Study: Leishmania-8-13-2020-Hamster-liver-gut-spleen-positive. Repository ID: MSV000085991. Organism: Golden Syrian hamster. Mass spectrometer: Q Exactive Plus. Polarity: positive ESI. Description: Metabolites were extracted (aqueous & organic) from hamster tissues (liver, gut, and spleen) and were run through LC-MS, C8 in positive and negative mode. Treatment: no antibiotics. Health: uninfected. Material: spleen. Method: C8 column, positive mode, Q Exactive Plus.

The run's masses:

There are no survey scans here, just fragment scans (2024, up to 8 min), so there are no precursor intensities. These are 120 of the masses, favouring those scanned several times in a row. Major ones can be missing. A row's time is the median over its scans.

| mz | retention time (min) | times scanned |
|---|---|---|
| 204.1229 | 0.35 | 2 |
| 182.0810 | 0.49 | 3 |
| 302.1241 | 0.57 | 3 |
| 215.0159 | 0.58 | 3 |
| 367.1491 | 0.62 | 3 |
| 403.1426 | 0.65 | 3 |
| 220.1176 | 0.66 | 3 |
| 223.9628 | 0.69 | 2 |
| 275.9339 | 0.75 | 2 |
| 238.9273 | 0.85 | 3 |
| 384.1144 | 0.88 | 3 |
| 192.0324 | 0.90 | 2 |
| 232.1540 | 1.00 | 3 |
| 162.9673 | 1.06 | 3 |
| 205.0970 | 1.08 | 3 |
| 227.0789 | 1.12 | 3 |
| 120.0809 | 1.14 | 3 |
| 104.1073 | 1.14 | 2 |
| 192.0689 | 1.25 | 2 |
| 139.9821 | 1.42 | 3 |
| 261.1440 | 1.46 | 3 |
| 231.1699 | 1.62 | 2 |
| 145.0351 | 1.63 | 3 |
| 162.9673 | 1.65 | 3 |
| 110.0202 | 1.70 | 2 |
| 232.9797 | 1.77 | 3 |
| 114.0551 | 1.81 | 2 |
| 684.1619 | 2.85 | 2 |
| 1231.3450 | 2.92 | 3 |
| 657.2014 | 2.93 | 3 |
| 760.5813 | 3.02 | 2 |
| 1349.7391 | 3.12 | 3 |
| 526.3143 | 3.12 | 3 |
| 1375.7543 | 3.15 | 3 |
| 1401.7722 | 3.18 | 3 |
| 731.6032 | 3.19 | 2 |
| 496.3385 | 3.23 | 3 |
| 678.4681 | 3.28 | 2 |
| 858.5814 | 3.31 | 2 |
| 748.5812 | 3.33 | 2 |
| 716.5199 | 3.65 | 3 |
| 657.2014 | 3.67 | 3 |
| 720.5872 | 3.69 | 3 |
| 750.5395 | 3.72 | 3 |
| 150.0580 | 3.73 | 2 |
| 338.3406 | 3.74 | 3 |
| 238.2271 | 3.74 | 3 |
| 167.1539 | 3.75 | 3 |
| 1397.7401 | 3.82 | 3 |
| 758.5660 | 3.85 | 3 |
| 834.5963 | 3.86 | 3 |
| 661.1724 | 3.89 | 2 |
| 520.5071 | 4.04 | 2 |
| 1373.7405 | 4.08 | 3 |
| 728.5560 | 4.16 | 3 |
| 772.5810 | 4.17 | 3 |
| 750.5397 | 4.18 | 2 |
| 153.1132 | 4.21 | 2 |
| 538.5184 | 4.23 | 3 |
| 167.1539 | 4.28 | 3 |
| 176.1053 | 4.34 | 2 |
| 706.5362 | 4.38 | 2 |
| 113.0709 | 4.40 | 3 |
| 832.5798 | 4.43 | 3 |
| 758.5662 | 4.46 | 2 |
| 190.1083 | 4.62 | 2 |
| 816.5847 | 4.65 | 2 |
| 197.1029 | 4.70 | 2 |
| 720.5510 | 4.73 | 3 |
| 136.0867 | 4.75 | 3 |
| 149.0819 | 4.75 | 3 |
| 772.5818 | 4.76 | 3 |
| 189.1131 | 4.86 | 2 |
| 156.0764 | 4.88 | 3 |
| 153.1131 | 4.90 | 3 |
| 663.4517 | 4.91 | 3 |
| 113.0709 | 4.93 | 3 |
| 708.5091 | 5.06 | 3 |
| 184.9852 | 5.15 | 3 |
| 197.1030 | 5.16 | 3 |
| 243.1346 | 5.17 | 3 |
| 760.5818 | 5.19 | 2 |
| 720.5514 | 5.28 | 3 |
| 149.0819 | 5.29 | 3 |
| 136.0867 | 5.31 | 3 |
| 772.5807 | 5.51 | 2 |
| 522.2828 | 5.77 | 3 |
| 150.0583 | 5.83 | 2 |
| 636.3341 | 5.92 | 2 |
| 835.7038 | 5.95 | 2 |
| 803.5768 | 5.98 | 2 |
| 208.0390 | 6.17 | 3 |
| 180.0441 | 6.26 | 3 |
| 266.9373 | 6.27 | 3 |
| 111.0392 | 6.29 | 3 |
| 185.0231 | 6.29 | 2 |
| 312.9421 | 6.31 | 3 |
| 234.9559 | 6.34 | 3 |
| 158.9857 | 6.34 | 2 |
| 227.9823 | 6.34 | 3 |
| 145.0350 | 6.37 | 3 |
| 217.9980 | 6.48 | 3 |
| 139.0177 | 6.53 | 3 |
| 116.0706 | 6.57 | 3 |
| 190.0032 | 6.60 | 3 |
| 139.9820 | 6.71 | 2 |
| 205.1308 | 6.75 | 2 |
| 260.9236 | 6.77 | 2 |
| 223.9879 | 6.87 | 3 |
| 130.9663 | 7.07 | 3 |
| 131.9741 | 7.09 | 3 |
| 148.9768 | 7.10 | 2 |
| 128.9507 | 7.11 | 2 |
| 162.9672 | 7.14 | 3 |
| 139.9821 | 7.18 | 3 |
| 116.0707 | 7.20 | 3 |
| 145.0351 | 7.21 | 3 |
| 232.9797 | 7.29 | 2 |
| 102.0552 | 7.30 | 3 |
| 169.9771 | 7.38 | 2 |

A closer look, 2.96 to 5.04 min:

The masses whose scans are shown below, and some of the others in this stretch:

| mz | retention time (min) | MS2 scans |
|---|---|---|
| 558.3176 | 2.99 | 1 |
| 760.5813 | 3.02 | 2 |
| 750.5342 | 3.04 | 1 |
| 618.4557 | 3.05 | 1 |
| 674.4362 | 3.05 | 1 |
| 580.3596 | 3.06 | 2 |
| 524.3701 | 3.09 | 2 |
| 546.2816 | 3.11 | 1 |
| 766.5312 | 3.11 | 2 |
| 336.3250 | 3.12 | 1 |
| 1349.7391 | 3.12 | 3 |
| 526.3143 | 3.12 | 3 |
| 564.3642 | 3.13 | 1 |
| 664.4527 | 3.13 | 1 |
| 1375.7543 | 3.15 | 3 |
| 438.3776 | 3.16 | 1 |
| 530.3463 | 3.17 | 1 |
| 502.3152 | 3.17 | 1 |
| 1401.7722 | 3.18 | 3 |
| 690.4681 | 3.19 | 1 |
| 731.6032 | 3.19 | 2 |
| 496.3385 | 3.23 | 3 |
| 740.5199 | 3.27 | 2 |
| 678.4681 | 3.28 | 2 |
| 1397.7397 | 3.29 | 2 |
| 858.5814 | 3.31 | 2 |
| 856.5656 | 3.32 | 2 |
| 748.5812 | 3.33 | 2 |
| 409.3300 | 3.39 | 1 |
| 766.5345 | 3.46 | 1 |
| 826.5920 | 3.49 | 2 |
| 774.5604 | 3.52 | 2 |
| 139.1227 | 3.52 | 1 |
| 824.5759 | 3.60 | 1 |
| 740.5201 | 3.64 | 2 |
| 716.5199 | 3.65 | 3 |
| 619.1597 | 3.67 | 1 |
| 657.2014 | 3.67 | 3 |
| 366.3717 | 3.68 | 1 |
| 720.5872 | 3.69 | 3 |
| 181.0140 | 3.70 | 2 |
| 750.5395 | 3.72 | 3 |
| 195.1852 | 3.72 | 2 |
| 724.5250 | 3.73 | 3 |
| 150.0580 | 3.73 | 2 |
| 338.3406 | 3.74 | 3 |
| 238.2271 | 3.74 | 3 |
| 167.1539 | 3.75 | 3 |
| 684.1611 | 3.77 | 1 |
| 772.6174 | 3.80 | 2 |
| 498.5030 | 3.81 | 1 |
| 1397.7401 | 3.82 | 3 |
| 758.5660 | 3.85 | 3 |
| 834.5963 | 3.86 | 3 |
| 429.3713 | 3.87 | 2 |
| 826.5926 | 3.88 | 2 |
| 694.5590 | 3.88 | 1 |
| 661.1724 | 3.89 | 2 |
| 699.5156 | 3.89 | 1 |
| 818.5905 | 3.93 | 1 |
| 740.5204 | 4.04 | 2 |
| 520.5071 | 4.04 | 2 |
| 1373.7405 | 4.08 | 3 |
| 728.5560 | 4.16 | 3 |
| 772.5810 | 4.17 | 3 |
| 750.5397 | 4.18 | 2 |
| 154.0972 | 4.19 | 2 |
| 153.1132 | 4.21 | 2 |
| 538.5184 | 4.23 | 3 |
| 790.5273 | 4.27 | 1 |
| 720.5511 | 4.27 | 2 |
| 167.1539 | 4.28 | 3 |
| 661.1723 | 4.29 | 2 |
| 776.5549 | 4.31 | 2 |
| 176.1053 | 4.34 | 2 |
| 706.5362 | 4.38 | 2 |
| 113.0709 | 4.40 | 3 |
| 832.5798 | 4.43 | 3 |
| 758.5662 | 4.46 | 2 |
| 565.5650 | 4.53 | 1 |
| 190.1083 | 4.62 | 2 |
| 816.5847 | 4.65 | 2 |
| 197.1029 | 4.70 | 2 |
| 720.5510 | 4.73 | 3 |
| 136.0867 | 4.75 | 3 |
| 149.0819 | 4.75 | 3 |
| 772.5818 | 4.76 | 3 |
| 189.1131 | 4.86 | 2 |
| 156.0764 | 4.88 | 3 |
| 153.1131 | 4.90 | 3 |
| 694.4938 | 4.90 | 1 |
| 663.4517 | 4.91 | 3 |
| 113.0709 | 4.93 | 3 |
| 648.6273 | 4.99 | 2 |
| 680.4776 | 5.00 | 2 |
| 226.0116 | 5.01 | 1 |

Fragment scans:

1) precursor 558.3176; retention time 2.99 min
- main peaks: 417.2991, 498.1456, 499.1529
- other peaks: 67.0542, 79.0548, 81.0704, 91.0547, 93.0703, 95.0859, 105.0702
Ion formula probably C28H49NO8P+.
Peaks:
417.2991: C26H41O4+
105.0702: C8H9+
95.0859: C7H11+
93.0703: C7H9+
91.0547: C7H7+
81.0704: C6H9+
79.0548: C6H7+
67.0542: C5H7+

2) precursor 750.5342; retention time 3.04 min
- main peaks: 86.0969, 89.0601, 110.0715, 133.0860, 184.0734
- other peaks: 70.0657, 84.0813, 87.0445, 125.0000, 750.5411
Small ions: 110.0715 C5H8N3+, 89.0601 C4H9O2+, 87.0445 C4H7O2+, 86.0969 C5H12N+, 84.0813 C5H10N+, 70.0657 C4H8N+.

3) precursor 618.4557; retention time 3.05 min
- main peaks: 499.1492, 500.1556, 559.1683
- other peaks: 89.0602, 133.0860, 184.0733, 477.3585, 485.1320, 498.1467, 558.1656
The ion is C33H64NO9+. This scan alone may not settle the call. Some main peaks are unassigned, so the spectrum may be mixed.

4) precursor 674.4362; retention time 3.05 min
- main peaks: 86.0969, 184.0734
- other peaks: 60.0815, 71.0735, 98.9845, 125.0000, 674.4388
Ion formula probably C35H65NO9P+. Class: Glycerophospholipids.
Peaks:
674.4388: precursor
184.0734: C5H15NO4P+
125.0000: C2H6O4P+
86.0969: C5H12N+
60.0815: C3H10N+

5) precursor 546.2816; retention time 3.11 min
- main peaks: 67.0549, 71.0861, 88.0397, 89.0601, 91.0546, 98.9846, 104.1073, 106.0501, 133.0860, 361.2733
Tentatively the lipid LPS 20:4 (C26H44NO9P, [M+H]+).
Peaks:
361.2733: C23H37O3+
133.0860: C6H13O3+
106.0501: C3H8NO3+
104.1073: C5H14NO+
98.9846: H4O4P+
91.0546: C7H7+
89.0601: C4H9O2+
88.0397: C3H6NO2+
71.0861: C5H11+
67.0549: C5H7+

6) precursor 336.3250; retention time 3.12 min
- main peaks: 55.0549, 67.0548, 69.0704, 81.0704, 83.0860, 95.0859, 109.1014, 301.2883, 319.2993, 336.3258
Tentatively the lipid FA 22:2 amide (C22H41NO, [M+H]+).
Peaks:
336.3258: precursor
319.2993: C22H39O+ loss of NH3
301.2883: C22H37+ loss of H2O + NH3
109.1014: C8H13+
95.0859: C7H11+
83.0860: C6H11+
81.0704: C6H9+
69.0704: C5H9+
67.0548: C5H7+
55.0549: C4H7+

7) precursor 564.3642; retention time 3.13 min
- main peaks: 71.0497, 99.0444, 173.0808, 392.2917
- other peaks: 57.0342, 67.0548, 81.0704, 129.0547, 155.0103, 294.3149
Ion formula probably C28H55NO8P+.
Peaks:
392.2917: C20H43NO4P+
294.3149: C20H40N+
173.0808: C8H13O4+
155.0103: C3H8O5P+
129.0547: C6H9O3+
99.0444: C5H7O2+
81.0704: C6H9+
71.0497: C4H7O+
67.0548: C5H7+
57.0342: C3H5O+

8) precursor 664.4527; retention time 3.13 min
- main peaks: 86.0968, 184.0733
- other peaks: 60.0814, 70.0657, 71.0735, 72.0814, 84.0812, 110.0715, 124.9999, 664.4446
Likely the lipid PC 26:1;O (C34H66NO9P, [M+H]+).
Peaks:
184.0733: C5H15NO4P+
124.9999: C2H6O4P+
86.0968: C5H12N+
70.0657: C4H8N+
60.0814: C3H10N+

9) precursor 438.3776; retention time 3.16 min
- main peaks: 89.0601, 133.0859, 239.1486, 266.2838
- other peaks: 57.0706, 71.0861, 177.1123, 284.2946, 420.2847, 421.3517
Ion C23H52NO6+, likely [M+NH4]+ of C23H48O6; structure open.
Peaks:
421.3517: C23H49O6+ loss of NH3
239.1486: C10H23O6+
71.0861: C5H11+
57.0706: C4H9+
Ranked candidates for C23H48O6 [M+NH4]+:
2-[2-[2-[2-(2-tridecoxyethoxy)ethoxy]ethoxy]ethoxy]ethanol, CCCCCCCCCCCCCOCCOCCOCCOCCOCCO: 13%
CCCCCCCCCCCC(C)OCCOCCOCCOCCOCCO (in silico): 8%
CCCCCCCC(CCCCC)OCCOCCOCCOCCOCCO: 3%
none of these: 76%

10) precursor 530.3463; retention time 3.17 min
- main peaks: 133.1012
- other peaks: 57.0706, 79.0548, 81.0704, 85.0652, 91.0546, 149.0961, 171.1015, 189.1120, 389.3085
Ion C31H48NO6+, likely [M+NH4]+ of C31H44O6; structure open. Class: Benzene and substituted derivatives.
Peaks:
389.3085: C28H39N+•
189.1120: C9H17O4+
171.1015: C9H15O3+
149.0961: C10H13O+
133.1012: C10H13+
91.0546: C7H7+
85.0652: C5H9O+
81.0704: C6H9+
79.0548: C6H7+
57.0706: C4H9+

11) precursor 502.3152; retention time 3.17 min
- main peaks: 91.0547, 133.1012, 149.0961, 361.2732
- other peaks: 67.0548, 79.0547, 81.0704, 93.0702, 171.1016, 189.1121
Likely CCCc1ccc(C2OC(C(O)CO)C3OC(c4ccc(CCC)cc4)OC(CCC)C3O2)cc1 (C29H40O6, [M+NH4]+).
Peaks:
361.2732: C23H37O3+
189.1121: C9H17O4+
171.1016: C9H15O3+
149.0961: C10H13O+
133.1012: C10H13+
93.0702: C7H9+
91.0547: C7H7+ benzyl/tropylium
81.0704: C6H9+
79.0547: C6H7+
67.0548: C5H7+
Ranked candidates for C29H40O6 [M+NH4]+:
CCCc1ccc(C2OC(C(O)CO)C3OC(c4ccc(CCC)cc4)OC(CCC)C3O2)cc1: 73%
none of these: 27%

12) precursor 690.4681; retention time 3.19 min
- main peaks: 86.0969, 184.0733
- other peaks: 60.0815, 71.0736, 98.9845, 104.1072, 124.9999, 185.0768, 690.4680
Ion formula probably C36H69NO9P+. This ion alone may not settle the call.
Peaks:
690.4680: precursor
184.0733: C5H15NO4P+
124.9999: C2H6O4P+
86.0969: C5H12N+
60.0815: C3H10N+

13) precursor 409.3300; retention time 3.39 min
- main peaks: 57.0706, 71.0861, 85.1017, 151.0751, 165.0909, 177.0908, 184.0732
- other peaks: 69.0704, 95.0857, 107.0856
Small ions: 107.0856 C8H11+, 95.0857 C7H11+, 85.1017 C6H13+, 71.0861 C5H11+, 69.0704 C5H9+, 57.0706 C4H9+.

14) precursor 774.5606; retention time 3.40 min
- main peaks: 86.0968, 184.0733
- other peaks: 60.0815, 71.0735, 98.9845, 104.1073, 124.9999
The ion is C42H81NO9P+. Class: Glycerophospholipids.
Peaks:
184.0733: C5H15NO4P+
124.9999: C2H6O4P+
86.0968: C5H12N+
60.0815: C3H10N+

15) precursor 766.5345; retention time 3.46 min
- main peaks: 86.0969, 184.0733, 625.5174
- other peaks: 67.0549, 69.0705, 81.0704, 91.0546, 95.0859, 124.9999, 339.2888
The ion is C43H77NO8P+.
Peaks:
339.2888: C21H39O3+
184.0733: C5H15NO4P+
124.9999: C2H6O4P+
95.0859: C7H11+
91.0546: C7H7+
86.0969: C5H12N+
81.0704: C6H9+
69.0705: C5H9+
67.0549: C5H7+

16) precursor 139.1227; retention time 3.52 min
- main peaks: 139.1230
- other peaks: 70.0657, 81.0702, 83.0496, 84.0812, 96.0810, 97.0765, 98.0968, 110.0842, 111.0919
The ion is C8H15N2+.
Peaks:
139.1230: precursor
111.0919: C6H11N2+ loss of C2H4
98.0968: C6H12N+ loss of C2H3N
97.0765: C5H9N2+ loss of C3H6
96.0810: C6H10N+ loss of C2H5N
84.0812: C5H10N+ loss of C3H5N
81.0702: C6H9+ loss of C2H6N2
70.0657: C4H8N+ loss of C4H7N

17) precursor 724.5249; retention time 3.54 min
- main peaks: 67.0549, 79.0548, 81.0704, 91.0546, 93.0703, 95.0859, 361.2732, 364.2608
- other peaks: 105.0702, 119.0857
The ion is C41H75NO7P+.
Peaks:
364.2608: C18H39NO4P+
361.2732: C23H37O3+
119.0857: C9H11+
105.0702: C8H9+
95.0859: C7H11+
93.0703: C7H9+
91.0546: C7H7+
81.0704: C6H9+
79.0548: C6H7+
67.0549: C5H7+

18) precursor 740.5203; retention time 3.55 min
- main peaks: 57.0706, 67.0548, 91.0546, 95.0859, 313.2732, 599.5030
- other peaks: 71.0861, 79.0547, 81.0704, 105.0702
The ion is C41H75NO8P+.
Peaks:
599.5030: C39H67O4+
313.2732: C19H37O3+
105.0702: C8H9+
95.0859: C7H11+
91.0546: C7H7+
81.0704: C6H9+
79.0547: C6H7+
71.0861: C5H11+
67.0548: C5H7+
57.0706: C4H9+

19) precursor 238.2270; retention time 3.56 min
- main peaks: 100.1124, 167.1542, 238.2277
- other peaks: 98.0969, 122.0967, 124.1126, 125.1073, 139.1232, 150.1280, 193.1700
The ion is C14H28N3+.
Peaks:
238.2277: precursor
193.1700: C12H21N2+ loss of C2H7N
167.1542: C10H19N2+ loss of C4H9N
150.1280: C10H16N+ loss of C4H12N2
139.1232: C8H15N2+ loss of C6H13N
125.1073: C7H13N2+
124.1126: C8H14N+
122.0967: C8H12N+
100.1124: C6H14N+
98.0969: C6H12N+

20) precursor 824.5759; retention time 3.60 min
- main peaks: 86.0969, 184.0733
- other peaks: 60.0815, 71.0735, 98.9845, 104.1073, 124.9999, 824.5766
[M+H]+ of PC 38:5;O, C46H82NO9P.
Peaks:
824.5766: precursor
184.0733: C5H15NO4P+
124.9999: C2H6O4P+
86.0969: C5H12N+
60.0815: C3H10N+

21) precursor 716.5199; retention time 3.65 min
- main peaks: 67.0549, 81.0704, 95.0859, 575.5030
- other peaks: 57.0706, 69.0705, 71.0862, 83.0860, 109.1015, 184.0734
The ion is C39H75NO8P+.
Peaks:
575.5030: C37H67O4+
184.0734: C5H15NO4P+
109.1015: C8H13+
95.0859: C7H11+
83.0860: C6H11+
81.0704: C6H9+
71.0862: C5H11+
69.0705: C5H9+
67.0549: C5H7+
57.0706: C4H9+

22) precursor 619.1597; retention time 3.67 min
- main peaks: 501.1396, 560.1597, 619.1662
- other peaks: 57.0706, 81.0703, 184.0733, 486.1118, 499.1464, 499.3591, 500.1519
Small ions: 81.0703 C6H9+, 57.0706 C4H9+.

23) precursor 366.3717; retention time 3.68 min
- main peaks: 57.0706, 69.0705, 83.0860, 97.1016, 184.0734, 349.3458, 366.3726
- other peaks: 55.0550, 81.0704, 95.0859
Level 3: related to FA 22:1 amide, with +C2H4 (+28.0313 Da). Formula C24H47NO, [M+H]+. Suggests C2H4 more (chain two carbons longer, or two methyls). The scaffold is a hypothesis.
Peaks:
366.3726: precursor
349.3458: C24H45O+ loss of NH3
97.1016: C7H13+
95.0859: C7H11+
83.0860: C6H11+
81.0704: C6H9+
69.0705: C5H9+
57.0706: C4H9+
55.0550: C4H7+

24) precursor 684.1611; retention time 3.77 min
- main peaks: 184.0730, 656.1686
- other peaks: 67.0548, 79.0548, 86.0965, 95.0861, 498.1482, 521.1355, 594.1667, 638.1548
Neutral losses: CO to 656.1686. Small ions: 95.0861 C7H11+, 86.0965 C5H12N+, 79.0548 C6H7+, 67.0548 C5H7+.

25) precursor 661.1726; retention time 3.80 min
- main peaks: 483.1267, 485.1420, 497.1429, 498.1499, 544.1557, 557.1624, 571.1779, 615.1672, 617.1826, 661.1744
Neutral losses: C6H8O6 to 485.1420.

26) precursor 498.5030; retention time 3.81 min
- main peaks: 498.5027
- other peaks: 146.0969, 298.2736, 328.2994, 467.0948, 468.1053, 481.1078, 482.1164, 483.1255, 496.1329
Small ions: 146.0969 C10H12N+.

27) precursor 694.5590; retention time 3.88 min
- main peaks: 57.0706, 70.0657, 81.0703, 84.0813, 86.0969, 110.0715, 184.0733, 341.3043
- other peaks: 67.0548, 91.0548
Small ions: 110.0715 C5H8N3+, 91.0548 C7H7+, 86.0969 C5H12N+, 84.0813 C5H10N+, 81.0703 C6H9+, 70.0657 C4H8N+, 67.0548 C5H7+, 57.0706 C4H9+.

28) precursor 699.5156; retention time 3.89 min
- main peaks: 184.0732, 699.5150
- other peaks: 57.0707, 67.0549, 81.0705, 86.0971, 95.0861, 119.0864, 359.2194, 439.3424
Small ions: 119.0864 C9H11+, 95.0861 C7H11+, 86.0971 C5H12N+, 81.0705 C6H9+, 67.0549 C5H7+, 57.0707 C4H9+.

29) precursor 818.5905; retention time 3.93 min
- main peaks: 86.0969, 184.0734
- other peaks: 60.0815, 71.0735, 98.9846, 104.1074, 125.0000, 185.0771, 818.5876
Tentatively the lipid PC 36:2;O2 (C44H84NO10P, [M+H]+).
Peaks:
818.5876: precursor
184.0734: C5H15NO4P+
125.0000: C2H6O4P+
86.0969: C5H12N+
60.0815: C3H10N+

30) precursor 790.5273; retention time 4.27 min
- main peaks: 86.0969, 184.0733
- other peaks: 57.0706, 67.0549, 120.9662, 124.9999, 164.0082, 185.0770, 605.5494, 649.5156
Small ions: 86.0969 C5H12N+, 67.0549 C5H7+, 57.0706 C4H9+.

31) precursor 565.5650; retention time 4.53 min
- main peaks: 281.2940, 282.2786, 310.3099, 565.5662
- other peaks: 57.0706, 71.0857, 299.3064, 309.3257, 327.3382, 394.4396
Likely N-[2-(hexadecanoylamino)ethyl]octadecanamide, CCCCCCCCCCCCCCCCCC(=O)NCCNC(=O)CCCCCCCCCCCCCCC or a close isomer (C36H72N2O2, [M+H]+).
Peaks:
565.5662: precursor
394.4396: C27H56N+
327.3382: C20H43N2O+
310.3099: C20H40NO+
309.3257: C20H41N2+
299.3064: C18H39N2O+
282.2786: C18H36NO+
71.0857: C5H11+
57.0706: C4H9+

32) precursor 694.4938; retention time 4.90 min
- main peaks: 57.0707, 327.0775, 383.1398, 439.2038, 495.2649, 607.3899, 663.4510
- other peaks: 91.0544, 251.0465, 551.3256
Small ions: 91.0544 C7H7+, 57.0707 C4H9+. Ranked ion formulas (unconfirmed): C36H74NO7P2+ 0.23.

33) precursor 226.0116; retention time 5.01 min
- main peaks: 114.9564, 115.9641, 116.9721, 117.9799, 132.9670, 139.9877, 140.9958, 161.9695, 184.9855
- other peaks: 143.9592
Reads as inorganic or metal-containing ion.

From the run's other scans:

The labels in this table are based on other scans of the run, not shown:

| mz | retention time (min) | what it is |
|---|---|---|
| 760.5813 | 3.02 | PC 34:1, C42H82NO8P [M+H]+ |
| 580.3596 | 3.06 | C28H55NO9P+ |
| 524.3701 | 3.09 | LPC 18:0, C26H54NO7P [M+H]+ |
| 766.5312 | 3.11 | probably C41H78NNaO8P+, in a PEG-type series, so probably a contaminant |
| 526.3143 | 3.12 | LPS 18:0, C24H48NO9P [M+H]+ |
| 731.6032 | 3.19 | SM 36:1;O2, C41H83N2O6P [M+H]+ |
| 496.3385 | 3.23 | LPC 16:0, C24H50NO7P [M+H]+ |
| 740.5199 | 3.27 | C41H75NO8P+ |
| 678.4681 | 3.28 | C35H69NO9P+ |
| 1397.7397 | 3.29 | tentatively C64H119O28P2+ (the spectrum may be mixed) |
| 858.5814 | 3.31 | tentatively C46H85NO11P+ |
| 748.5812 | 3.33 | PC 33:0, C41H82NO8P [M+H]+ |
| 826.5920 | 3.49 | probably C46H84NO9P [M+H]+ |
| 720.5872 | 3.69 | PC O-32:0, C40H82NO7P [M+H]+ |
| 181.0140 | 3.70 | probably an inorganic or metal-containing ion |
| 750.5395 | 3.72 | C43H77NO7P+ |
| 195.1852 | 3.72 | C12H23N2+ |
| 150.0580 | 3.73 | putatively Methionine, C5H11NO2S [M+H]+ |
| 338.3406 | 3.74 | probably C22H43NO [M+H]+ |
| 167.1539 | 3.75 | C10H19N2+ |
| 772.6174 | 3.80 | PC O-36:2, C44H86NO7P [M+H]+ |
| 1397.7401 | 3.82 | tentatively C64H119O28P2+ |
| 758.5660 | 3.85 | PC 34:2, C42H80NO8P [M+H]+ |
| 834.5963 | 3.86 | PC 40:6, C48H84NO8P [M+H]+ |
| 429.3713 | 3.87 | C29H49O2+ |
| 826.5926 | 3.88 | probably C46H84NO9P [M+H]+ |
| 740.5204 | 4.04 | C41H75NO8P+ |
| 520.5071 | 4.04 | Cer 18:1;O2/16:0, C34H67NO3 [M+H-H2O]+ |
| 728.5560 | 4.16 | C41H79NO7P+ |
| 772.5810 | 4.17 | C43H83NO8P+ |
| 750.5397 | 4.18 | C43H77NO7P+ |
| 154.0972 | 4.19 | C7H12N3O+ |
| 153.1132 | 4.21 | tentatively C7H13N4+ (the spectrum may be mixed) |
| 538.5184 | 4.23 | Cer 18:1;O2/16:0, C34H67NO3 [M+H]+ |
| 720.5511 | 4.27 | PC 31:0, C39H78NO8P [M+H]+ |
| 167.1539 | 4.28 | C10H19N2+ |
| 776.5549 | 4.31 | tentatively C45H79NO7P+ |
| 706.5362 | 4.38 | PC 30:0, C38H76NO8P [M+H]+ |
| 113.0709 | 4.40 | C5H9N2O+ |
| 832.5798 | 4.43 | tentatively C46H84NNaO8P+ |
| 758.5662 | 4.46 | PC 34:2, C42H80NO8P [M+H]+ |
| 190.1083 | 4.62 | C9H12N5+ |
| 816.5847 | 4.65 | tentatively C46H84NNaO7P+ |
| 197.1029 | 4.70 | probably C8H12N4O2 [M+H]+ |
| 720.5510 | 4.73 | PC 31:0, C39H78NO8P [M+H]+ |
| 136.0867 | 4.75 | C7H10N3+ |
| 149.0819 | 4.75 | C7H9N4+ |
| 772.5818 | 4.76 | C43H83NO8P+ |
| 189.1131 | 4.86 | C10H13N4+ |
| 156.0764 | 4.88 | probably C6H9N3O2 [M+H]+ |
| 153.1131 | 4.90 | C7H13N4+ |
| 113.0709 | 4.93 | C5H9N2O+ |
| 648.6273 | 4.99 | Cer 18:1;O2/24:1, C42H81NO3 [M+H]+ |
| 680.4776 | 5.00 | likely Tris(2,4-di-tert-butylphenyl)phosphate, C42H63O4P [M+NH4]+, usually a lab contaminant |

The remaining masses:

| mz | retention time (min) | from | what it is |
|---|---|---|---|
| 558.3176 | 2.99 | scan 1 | tentatively C28H49NO8P+ |
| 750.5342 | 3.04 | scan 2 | not assigned |
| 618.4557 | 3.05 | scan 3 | probably C33H64NO9+ (the spectrum may be mixed) |
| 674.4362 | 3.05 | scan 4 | tentatively C35H65NO9P+ |
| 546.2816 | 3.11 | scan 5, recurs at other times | tentatively LPS 20:4, C26H44NO9P [M+H]+ (perhaps background, or a peak's tail) |
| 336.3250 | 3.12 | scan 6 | tentatively FA 22:2 amide, C22H41NO [M+H]+, usually a lab contaminant |
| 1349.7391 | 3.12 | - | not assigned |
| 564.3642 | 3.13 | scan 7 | tentatively C28H55NO8P+ |
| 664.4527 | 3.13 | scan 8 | likely PC 26:1;O, C34H66NO9P [M+H]+ |
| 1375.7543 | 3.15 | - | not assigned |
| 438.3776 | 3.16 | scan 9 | probably C23H48O6 [M+NH4]+ |
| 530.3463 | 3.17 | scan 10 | probably C31H44O6 [M+NH4]+ |
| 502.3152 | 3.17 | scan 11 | likely CCCc1ccc(C2OC(C(O)CO)C3OC(c4ccc(CCC)cc4)OC(CCC)C3O2)cc1, C29H40O6 [M+NH4]+ |
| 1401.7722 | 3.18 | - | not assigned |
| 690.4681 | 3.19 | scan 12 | tentatively C36H69NO9P+ |
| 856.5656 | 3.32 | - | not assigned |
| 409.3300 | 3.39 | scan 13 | not assigned |
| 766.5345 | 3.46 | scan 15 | C43H77NO8P+ |
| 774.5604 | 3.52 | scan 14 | C42H81NO9P+ |
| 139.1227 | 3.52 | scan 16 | C8H15N2+ |
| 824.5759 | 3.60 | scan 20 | PC 38:5;O, C46H82NO9P [M+H]+ |
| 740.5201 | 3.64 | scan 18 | C41H75NO8P+ |
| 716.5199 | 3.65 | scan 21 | C39H75NO8P+ |
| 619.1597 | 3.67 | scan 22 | not assigned |
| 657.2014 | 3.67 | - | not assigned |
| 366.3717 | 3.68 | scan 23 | probably C24H47NO [M+H]+ |
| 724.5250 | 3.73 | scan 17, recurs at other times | C41H75NO7P+ (perhaps background, or a peak's tail) |
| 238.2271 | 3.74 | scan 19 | C14H28N3+ |
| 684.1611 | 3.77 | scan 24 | not assigned |
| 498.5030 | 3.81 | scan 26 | not assigned |
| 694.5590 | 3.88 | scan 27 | not assigned |
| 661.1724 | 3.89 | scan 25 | not assigned |
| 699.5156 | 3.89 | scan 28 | not assigned |
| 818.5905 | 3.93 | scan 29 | tentatively PC 36:2;O2, C44H84NO10P [M+H]+ |
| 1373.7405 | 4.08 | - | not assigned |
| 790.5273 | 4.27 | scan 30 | not assigned |
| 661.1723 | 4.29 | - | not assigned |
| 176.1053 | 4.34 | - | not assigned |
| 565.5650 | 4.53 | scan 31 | likely N-[2-(hexadecanoylamino)ethyl]octadecanamide or an isomer, C36H72N2O2 [M+H]+, usually a lab contaminant |
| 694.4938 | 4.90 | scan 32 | not assigned |
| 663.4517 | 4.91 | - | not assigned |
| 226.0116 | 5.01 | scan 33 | probably an inorganic or metal-containing ion |